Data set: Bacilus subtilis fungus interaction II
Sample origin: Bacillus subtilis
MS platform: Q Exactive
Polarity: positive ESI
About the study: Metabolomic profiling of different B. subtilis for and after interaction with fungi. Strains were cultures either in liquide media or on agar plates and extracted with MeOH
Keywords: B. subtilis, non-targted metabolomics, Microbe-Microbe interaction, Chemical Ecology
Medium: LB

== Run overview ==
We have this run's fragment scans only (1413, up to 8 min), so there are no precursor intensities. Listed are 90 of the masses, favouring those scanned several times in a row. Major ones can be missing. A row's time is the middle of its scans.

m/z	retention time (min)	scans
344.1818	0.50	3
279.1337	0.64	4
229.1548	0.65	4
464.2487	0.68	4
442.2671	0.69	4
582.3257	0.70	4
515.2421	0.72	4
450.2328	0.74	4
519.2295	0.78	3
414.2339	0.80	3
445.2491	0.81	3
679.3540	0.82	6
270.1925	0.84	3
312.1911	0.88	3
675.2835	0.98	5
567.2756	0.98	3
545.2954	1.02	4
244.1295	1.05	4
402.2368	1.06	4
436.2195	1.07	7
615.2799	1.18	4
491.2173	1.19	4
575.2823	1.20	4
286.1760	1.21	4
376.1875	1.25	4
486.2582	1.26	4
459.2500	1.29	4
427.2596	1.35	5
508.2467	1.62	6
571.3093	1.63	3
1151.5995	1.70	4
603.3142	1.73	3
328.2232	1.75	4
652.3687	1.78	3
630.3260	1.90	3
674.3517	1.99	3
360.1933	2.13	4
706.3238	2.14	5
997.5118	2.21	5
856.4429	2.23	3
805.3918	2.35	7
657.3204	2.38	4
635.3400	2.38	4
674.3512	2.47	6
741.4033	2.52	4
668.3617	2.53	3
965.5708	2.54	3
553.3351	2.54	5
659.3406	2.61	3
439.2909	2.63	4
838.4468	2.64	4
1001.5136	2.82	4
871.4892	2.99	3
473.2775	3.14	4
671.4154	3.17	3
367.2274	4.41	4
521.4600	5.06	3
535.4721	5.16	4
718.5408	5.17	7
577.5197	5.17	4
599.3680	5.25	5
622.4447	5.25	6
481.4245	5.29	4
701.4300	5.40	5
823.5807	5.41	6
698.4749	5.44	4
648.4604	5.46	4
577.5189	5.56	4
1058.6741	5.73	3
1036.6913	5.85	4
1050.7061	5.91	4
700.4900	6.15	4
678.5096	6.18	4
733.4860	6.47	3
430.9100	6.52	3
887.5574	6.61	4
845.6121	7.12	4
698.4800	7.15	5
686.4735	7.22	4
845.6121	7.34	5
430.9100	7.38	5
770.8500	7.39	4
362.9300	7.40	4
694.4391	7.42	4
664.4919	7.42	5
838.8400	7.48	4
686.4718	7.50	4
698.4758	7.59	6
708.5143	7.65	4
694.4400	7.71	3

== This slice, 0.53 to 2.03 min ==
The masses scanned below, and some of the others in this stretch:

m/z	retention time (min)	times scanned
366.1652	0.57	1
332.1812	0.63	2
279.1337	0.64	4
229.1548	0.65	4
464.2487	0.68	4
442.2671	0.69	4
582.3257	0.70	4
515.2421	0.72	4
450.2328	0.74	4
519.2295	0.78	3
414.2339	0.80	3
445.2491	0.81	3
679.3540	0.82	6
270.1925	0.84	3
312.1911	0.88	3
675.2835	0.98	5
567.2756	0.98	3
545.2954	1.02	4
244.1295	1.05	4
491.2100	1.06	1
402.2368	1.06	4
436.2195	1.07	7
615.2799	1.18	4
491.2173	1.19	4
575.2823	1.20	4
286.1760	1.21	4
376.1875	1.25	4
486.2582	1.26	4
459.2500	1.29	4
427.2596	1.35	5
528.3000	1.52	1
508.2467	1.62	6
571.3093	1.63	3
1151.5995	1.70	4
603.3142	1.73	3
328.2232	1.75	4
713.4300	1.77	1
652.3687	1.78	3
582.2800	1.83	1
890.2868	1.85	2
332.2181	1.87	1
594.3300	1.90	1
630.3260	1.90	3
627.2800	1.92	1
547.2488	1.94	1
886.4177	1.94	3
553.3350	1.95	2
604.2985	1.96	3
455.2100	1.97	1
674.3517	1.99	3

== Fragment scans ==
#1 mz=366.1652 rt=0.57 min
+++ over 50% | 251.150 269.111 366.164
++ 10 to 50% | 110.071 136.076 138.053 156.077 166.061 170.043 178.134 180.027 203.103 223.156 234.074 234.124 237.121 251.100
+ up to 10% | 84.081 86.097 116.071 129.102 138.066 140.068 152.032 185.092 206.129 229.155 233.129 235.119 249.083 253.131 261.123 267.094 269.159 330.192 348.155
C15H25N3NaO6+; most likely C15H25N3O6 as [M+Na]+. No structure assigned.
Assigned peaks: 84.081 = C5H10N+; 86.097 = C5H12N+; 110.071 = C5H8N3+; 116.071 = C5H10NO2+; 129.102 = C6H13N2O+; 136.076 = C8H10NO+; 138.053 = C5H9NNaO2+; 138.066 = C6H8N3O+; 140.068 = C5H11NNaO2+; 152.032 = C5H7NNaO3+; 156.077 = C6H10N3O2+; 166.061 = C7H8N3O2+; 170.043 = C5H9NNaO4+; 178.134 = C10H16N3+; 180.027 = C6H7NNaO4+; 203.103 = C8H15N2O4+; 229.155 = C11H21N2O3+; 233.129 = C13H17N2O2+; 234.074 = C10H13NNaO4+; 234.124 = C12H16N3O2+; 237.121 = C10H18N2NaO3+; 251.100 = C10H16N2NaO4+; 261.123 = C14H17N2O3+; 269.111 = C10H18N2NaO5+ (C5H7NO lost); 348.155 = C15H23N3NaO5+ (H2O lost); 366.164 = C15H25N3NaO6+ (precursor)
Chance of each structure for C15H25N3O6 [M+Na]+: Pro-Glu-Val, CC(C)C(NC(=O)C(CCC(=O)O)NC(=O)C1CCCN1)C(=O)O, p=0.49; not listed, p=0.51

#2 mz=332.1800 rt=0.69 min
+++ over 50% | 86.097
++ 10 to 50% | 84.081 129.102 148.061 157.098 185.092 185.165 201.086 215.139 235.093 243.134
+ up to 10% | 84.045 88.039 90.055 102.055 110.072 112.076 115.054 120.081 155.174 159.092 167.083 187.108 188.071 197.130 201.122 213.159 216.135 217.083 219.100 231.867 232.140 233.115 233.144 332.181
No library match. No confident formula. Small ions: 148.061 C5H10NO4+, 129.102 C6H13N2O+, 86.097 C5H12N+, 84.081 C5H10N+, 84.045 C4H6NO+. Often a marker: 86.097 (leucine or isoleucine immonium), 84.081 (lysine or pipecolate immonium); isomers are possible.

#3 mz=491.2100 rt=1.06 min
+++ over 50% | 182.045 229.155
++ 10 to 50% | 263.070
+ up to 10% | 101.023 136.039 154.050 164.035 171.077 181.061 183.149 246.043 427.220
Ion formula probably C21H32N4NaO8+. Another ion of the same compound would help confirm this.
Assigned peaks: 101.023 = C4H5O3+; 154.050 = C7H8NO3+; 171.077 = C7H11N2O3+; 182.045 = C8H8NO4+; 183.149 = C10H19N2O+; 229.155 = C11H21N2O3+; 263.070 = C17H11O3+

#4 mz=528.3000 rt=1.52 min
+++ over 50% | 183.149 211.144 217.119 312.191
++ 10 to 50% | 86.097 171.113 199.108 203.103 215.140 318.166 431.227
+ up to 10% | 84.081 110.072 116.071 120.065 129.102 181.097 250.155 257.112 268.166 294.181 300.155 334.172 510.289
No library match. No confident formula. Small ions: 171.113 C8H15N2O2+, 110.072 C5H8N3+, 86.097 C5H12N+, 84.081 C5H10N+. Often a marker: 86.097 (leucine or isoleucine immonium); isomers are possible.

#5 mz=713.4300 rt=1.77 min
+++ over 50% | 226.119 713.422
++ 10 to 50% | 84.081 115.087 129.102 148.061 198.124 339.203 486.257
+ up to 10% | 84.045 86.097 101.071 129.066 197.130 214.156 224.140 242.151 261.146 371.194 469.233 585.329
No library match. No confident formula. Small ions: 148.061 C5H10NO4+, 129.102 C6H13N2O+, 115.087 C5H11N2O+, 86.097 C5H12N+, 84.081 C5H10N+. Often a marker: 84.081 (lysine or pipecolate immonium); isomers are possible.

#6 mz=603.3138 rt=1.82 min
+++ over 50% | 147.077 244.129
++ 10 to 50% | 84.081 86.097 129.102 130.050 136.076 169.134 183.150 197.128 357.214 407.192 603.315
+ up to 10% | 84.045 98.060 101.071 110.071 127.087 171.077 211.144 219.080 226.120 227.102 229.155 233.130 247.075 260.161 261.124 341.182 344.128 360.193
Likely CC(C)C(N)C(=O)N1CCCC1C(=O)NC(Cc1ccc(O)cc1)C(=O)N1CCCC1C(=O)NC(CCC(N)=O)C(=O)O or a close isomer (C29H42N6O8, [M+H]+). Class: Polypeptides.
Assigned peaks: 84.045 = C4H6NO+; 84.081 = C5H10N+; 86.097 = C5H12N+; 110.071 = C5H8N3+; 129.102 = C6H13N2O+; 130.050 = C5H8NO3+; 136.076 = C8H10NO+; 147.077 = C5H11N2O3+; 169.134 = C9H17N2O+; 171.077 = C7H11N2O3+; 183.150 = C10H19N2O+; 197.128 = C10H17N2O2+; 211.144 = C11H19N2O2+; 229.155 = C11H21N2O3+; 244.129 = C10H18N3O4+; 247.075 = C17H11O2+; 261.124 = C14H17N2O3+; 341.182 = C15H25N4O5+; 357.214 = C16H29N4O5+; 360.193 = C19H26N3O4+; 407.192 = C19H27N4O6+; 603.315 = C29H43N6O8+ (precursor)

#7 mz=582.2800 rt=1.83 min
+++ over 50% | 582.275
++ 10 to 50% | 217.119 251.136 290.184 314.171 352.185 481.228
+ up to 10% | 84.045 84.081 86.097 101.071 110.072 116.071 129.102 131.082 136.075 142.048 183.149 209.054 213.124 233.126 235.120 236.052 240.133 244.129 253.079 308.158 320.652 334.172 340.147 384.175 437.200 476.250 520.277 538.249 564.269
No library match. No confident formula. Small ions: 131.082 C5H11N2O2+, 129.102 C6H13N2O+, 116.071 C5H10NO2+, 110.072 C5H8N3+, 101.071 C4H9N2O+, 86.097 C5H12N+, 84.081 C5H10N+, 84.045 C4H6NO+. Often a marker: 110.072 (histidine immonium), 86.097 (leucine or isoleucine immonium), 84.081 (lysine or pipecolate immonium); isomers are possible.

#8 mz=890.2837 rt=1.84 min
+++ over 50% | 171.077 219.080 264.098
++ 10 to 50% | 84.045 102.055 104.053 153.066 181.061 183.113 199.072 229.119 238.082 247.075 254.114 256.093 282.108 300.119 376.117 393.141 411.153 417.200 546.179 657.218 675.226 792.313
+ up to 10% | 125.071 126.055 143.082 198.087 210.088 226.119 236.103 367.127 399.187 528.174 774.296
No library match. No confident formula. Small ions: 171.077 C7H11N2O3+, 153.066 C7H9N2O2+, 143.082 C6H11N2O2+, 126.055 C6H8NO2+, 125.071 C6H9N2O+, 102.055 C4H8NO2+, 84.045 C4H6NO+. Often a marker: 84.045 (glutamate or glutamine fragment); isomers are possible.

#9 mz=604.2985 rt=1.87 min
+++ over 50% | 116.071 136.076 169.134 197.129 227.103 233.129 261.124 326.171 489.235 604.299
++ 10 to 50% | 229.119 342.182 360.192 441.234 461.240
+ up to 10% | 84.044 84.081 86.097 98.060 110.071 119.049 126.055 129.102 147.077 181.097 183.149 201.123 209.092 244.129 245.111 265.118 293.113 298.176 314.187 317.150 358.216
Likely beta-casochemotide-1, CC(C)C(NC(=O)C1CCCN1C(=O)C(N)Cc1ccc(O)cc1)C(=O)NC(CCC(=O)O)C(=O)N1CCCC1C(=O)O or a close isomer (C29H41N5O9, [M+H]+). Class: Polypeptides.
Assigned peaks: 84.044 = C4H6NO+; 84.081 = C5H10N+; 86.097 = C5H12N+; 116.071 = C5H10NO2+; 126.055 = C6H8NO2+; 136.076 = C8H10NO+; 147.077 = C5H11N2O3+; 169.134 = C9H17N2O+; 181.097 = C9H13N2O2+; 183.149 = C10H19N2O+; 197.129 = C10H17N2O2+; 201.123 = C9H17N2O3+; 209.092 = C10H13N2O3+; 227.103 = C10H15N2O4+; 229.119 = C10H17N2O4+; 233.129 = C13H17N2O2+; 244.129 = C10H18N3O4+; 261.124 = C14H17N2O3+; 293.113 = C14H17N2O5+; 314.187 = C18H24N3O2+; 326.171 = C15H24N3O5+; 342.182 = C19H24N3O3+; 360.192 = C19H26N3O4+; 441.234 = C20H33N4O7+; 461.240 = C23H33N4O6+; 489.235 = C24H33N4O7+; 604.299 = C29H42N5O9+ (precursor)

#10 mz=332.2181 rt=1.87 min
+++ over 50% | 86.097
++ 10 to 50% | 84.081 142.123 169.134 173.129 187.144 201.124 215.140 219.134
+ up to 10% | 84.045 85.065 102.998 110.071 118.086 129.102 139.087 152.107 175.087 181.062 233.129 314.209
[M+H]+ of C15H29N3O5; a weak lead is Ile-Thr-Val, CCC(C)C(N)C(=O)NC(C(=O)NC(C(=O)O)C(C)C)C(C)O or something close to it. Class: Polypeptides.
Assigned peaks: 84.045 = C4H6NO+; 84.081 = C5H10N+; 86.097 = C5H12N+; 110.071 = C5H8N3+; 118.086 = C5H12NO2+; 129.102 = C6H13N2O+; 142.123 = C8H16NO+; 152.107 = C9H14NO+; 169.134 = C9H17N2O+; 173.129 = C8H17N2O2+; 187.144 = C9H19N2O2+; 201.124 = C9H17N2O3+; 215.140 = C10H19N2O3+; 219.134 = C9H19N2O4+
Chance of each structure for C15H29N3O5 [M+H]+: Ile-Thr-Val, CCC(C)C(N)C(=O)NC(C(=O)NC(C(=O)O)C(C)C)C(C)O, p=0.41; Leu-Thr-Val, CC(C)CC(N)C(=O)NC(C(=O)NC(C(=O)O)C(C)C)C(C)O, p=0.07; not listed, p=0.52

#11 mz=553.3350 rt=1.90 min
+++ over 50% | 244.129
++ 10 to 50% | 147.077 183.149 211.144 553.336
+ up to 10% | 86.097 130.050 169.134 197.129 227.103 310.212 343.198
[M+H]+ of C26H44N6O7; a weak lead is CC(C)CC(N)C(=O)N1CCCC1C(=O)NC(C(=O)N1CCCC1C(=O)NC(CCC(N)=O)C(=O)O)C(C)C or something close to it.
Assigned peaks: 86.097 = C5H12N+; 130.050 = C5H8NO3+; 147.077 = C5H11N2O3+; 183.149 = C10H19N2O+; 211.144 = C11H19N2O2+; 227.103 = C10H15N2O4+; 244.129 = C10H18N3O4+; 343.198 = C15H27N4O5+; 553.336 = C26H45N6O7+ (precursor)
Chance of each structure for C26H44N6O7 [M+H]+: CC(C)CC(N)C(=O)N1CCCC1C(=O)NC(C(=O)N1CCCC1C(=O)NC(CCC(N)=O)C(=O)O)C(C)C, p=0.26; CCC(C)C(N)C(=O)N1CCCC1C(=O)NC(C(=O)N1CCCC1C(=O)NC(CCC(N)=O)C(=O)O)C(C)C (in silico), p=0.04; not listed, p=0.70

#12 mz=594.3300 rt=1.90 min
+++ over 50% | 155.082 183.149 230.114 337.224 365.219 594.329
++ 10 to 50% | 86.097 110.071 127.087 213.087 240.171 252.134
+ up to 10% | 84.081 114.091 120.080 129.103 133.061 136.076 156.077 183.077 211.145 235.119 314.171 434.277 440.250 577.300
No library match. Formula candidates: C32H44N5O6+, score 0.25. Small ions: 155.082 C7H11N2O2+, 129.103 C6H13N2O+, 127.087 C6H11N2O+, 110.071 C5H8N3+, 86.097 C5H12N+, 84.081 C5H10N+.

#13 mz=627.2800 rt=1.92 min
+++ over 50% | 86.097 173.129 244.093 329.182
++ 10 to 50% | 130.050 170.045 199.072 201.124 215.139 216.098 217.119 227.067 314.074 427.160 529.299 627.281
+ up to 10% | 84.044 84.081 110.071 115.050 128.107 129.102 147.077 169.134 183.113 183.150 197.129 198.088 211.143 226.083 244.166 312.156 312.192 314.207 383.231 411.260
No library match. No confident formula. Small ions: 173.129 C8H17N2O2+, 169.134 C9H17N2O+, 147.077 C5H11N2O3+, 130.050 C5H8NO3+, 129.102 C6H13N2O+, 115.050 C4H7N2O2+, 110.071 C5H8N3+, 86.097 C5H12N+, 84.081 C5H10N+, 84.044 C4H6NO+. Often a marker: 86.097 (leucine or isoleucine immonium); isomers are possible.

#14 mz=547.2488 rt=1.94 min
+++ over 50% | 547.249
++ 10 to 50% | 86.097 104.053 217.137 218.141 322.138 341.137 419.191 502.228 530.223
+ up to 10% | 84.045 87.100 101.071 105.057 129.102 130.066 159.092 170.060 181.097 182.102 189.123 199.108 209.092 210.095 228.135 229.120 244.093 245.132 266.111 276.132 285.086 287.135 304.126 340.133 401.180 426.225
C23H36N6NaO8+; most likely C23H36N6O8 as [M+Na]+. No structure assigned.
Assigned peaks: 84.045 = C4H6NO+; 86.097 = C5H12N+; 101.071 = C4H9N2O+; 129.102 = C6H13N2O+; 130.066 = C9H8N+; 159.092 = C10H11N2+; 170.060 = C11H8NO+; 181.097 = C9H13N2O2+; 189.123 = C8H17N2O3+; 199.108 = C9H15N2O3+; 209.092 = C10H13N2O3+; 218.141 = C11H16N5+; 228.135 = C10H18N3O3+; 244.093 = C9H14N3O5+; 245.132 = C19H17+; 266.111 = C10H17N3NaO4+; 287.135 = C11H19N4O5+; 322.138 = C13H21N3NaO5+; 341.137 = C18H22NaO5+; 401.180 = C18H26N4NaO5+; 426.225 = C20H32N3O7+; 502.228 = C22H33N5NaO7+ (CH3NO lost); 530.223 = C23H33N5NaO8+ (NH3 lost); 547.249 = C23H36N6NaO8+ (precursor)

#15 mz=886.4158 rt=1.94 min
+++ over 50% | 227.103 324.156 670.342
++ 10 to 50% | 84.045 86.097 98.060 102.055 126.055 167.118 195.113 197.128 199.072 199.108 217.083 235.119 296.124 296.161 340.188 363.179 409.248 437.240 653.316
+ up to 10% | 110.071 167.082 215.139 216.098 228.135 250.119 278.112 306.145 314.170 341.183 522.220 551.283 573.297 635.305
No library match. No confident formula. Small ions: 167.118 C9H15N2O+, 167.082 C8H11N2O2+, 126.055 C6H8NO2+, 110.071 C5H8N3+, 102.055 C4H8NO2+, 98.060 C5H8NO+, 86.097 C5H12N+, 84.045 C4H6NO+. Often a marker: 86.097 (leucine or isoleucine immonium); isomers are possible.

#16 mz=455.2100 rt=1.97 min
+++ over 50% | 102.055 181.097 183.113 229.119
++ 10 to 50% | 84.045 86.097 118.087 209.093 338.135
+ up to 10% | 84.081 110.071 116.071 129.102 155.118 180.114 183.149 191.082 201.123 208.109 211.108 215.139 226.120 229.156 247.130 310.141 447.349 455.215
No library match. Formula candidates: C15H31N6O10+, score 0.49. Small ions: 129.102 C6H13N2O+, 118.087 C5H12NO2+, 116.071 C5H10NO2+, 110.071 C5H8N3+, 102.055 C4H8NO2+, 86.097 C5H12N+, 84.081 C5H10N+, 84.045 C4H6NO+. Often a marker: 84.045 (glutamate or glutamine fragment); isomers are possible.

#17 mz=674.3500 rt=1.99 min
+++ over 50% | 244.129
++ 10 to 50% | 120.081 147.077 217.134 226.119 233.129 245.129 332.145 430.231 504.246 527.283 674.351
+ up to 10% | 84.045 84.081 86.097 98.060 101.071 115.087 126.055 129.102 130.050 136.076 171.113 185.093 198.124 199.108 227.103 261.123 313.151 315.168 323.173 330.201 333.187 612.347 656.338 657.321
[M+H]+ of C32H47N7O9; a weak lead is CC(N)C(=O)NC(C(=O)N1CCCC1C(=O)NC(Cc1ccc(O)cc1)C(=O)N1CCCC1C(=O)NC(CCC(N)=O)C(=O)O)C(C)C or something close to it.
Assigned peaks: 84.045 = C4H6NO+; 84.081 = C5H10N+; 86.097 = C5H12N+; 98.060 = C5H8NO+; 101.071 = C4H9N2O+; 115.087 = C5H11N2O+; 120.081 = C8H10N+; 126.055 = C6H8NO2+; 147.077 = C5H11N2O3+; 199.108 = C9H15N2O3+; 217.134 = C13H17N2O+; 226.119 = C10H16N3O3+; 227.103 = C10H15N2O4+; 233.129 = C13H17N2O2+; 244.129 = C10H18N3O4+; 245.129 = C14H17N2O2+; 261.123 = C14H17N2O3+; 315.168 = C13H23N4O5+; 332.145 = C13H22N3O7+; 430.231 = C18H32N5O7+; 504.246 = C24H34N5O7+; 527.283 = C23H39N6O8+; 674.351 = C32H48N7O9+ (precursor)

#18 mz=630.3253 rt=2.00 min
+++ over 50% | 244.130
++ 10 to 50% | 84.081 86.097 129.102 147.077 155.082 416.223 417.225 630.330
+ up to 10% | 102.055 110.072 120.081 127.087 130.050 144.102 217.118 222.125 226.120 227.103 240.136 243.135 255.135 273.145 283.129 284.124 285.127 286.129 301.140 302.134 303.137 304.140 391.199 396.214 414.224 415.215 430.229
C30H44N7O8+; most likely C30H43N7O8 as [M+H]+. No structure assigned.
Assigned peaks: 84.081 = C5H10N+; 86.097 = C5H12N+; 110.072 = C5H8N3+; 120.081 = C8H10N+; 127.087 = C6H11N2O+; 129.102 = C6H13N2O+; 130.050 = C5H8NO3+; 144.102 = C7H14NO2+; 147.077 = C5H11N2O3+; 155.082 = C7H11N2O2+; 217.118 = C9H17N2O4+; 222.125 = C11H16N3O2+; 227.103 = C10H15N2O4+; 244.130 = C10H18N3O4+; 255.135 = C13H15N6+; 273.145 = C12H21N2O5+; 284.124 = C12H18N3O5+; 285.127 = C21H17O+; 302.134 = C12H20N3O6+; 391.199 = C19H27N4O5+; 630.330 = C30H44N7O8+ (precursor)
Chance of each structure for C30H43N7O8 [M+H]+: NCCCCC(NC(=O)C1CCC(=O)N1)C(=O)NC(Cc1ccccc1)C(=O)N1CCCC1C(=O)NC(CCC(N)=O)C(=O)O (in silico), p=0.12; not listed, p=0.88

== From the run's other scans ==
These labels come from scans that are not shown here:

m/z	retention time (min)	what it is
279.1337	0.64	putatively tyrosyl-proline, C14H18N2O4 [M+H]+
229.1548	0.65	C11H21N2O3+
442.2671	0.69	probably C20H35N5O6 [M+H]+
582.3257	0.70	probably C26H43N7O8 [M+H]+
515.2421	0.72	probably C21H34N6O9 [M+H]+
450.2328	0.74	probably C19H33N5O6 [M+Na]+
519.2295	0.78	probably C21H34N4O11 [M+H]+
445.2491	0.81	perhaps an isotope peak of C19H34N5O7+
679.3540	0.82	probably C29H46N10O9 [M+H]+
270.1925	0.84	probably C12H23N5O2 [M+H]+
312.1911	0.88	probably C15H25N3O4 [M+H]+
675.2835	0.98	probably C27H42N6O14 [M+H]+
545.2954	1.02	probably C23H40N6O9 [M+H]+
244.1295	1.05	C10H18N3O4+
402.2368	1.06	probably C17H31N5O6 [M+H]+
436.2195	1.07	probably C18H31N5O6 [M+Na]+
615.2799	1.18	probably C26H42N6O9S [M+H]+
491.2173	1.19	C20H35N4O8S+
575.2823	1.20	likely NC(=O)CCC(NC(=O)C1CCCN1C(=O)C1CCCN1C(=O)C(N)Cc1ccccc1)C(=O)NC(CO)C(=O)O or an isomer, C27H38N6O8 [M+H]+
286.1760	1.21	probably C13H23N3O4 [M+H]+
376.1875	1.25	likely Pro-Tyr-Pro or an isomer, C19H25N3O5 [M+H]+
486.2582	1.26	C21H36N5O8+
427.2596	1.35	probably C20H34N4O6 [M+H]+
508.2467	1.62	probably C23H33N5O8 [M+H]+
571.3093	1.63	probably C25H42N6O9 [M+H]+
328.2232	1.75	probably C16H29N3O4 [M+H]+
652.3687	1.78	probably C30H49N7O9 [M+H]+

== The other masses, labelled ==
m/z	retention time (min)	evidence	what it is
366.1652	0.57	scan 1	probably C15H25N3O6 [M+Na]+
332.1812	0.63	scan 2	unknown
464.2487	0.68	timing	probably [M+Na]+ of the molecule that gives 442.2671 (C20H35N5O6)
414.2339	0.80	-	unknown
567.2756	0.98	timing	probably [M+Na]+ of the molecule that gives 545.2954 (C23H40N6O9)
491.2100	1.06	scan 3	tentatively C21H32N4NaO8+
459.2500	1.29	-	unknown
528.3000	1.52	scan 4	unknown
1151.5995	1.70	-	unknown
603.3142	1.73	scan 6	likely CC(C)C(N)C(=O)N1CCCC1C(=O)NC(Cc1ccc(O)cc1)C(=O)N1CCCC1C(=O)NC(CCC(N)=O)C(=O)O or an isomer, C29H42N6O8 [M+H]+
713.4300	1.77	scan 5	unknown
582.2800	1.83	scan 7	unknown
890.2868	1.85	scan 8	unknown
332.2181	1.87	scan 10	tentatively Ile-Thr-Val or an isomer, C15H29N3O5 [M+H]+
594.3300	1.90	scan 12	unknown
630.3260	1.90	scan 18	probably C30H43N7O8 [M+H]+
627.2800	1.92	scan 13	unknown
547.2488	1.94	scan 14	probably C23H36N6O8 [M+Na]+
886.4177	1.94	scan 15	unknown
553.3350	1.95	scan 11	tentatively CC(C)CC(N)C(=O)N1CCCC1C(=O)NC(C(=O)N1CCCC1C(=O)NC(CCC(N)=O)C(=O)O)C(C)C or an isomer, C26H44N6O7 [M+H]+
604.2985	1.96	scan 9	likely beta-casochemotide-1 or an isomer, C29H41N5O9 [M+H]+
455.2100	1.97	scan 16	unknown
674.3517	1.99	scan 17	tentatively CC(N)C(=O)NC(C(=O)N1CCCC1C(=O)NC(Cc1ccc(O)cc1)C(=O)N1CCCC1C(=O)NC(CCC(N)=O)C(=O)O)C(C)C or an isomer, C32H47N7O9 [M+H]+

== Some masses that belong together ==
- At 0.69 min, 2 masses probably come from one molecule, C20H35N5O6: 442.2671 [M+H]+ and 464.2487 [M+Na]+.
- At 1.02 min, 2 masses probably come from one molecule, C23H40N6O9: 545.2954 [M+H]+ and 567.2756 [M+Na]+.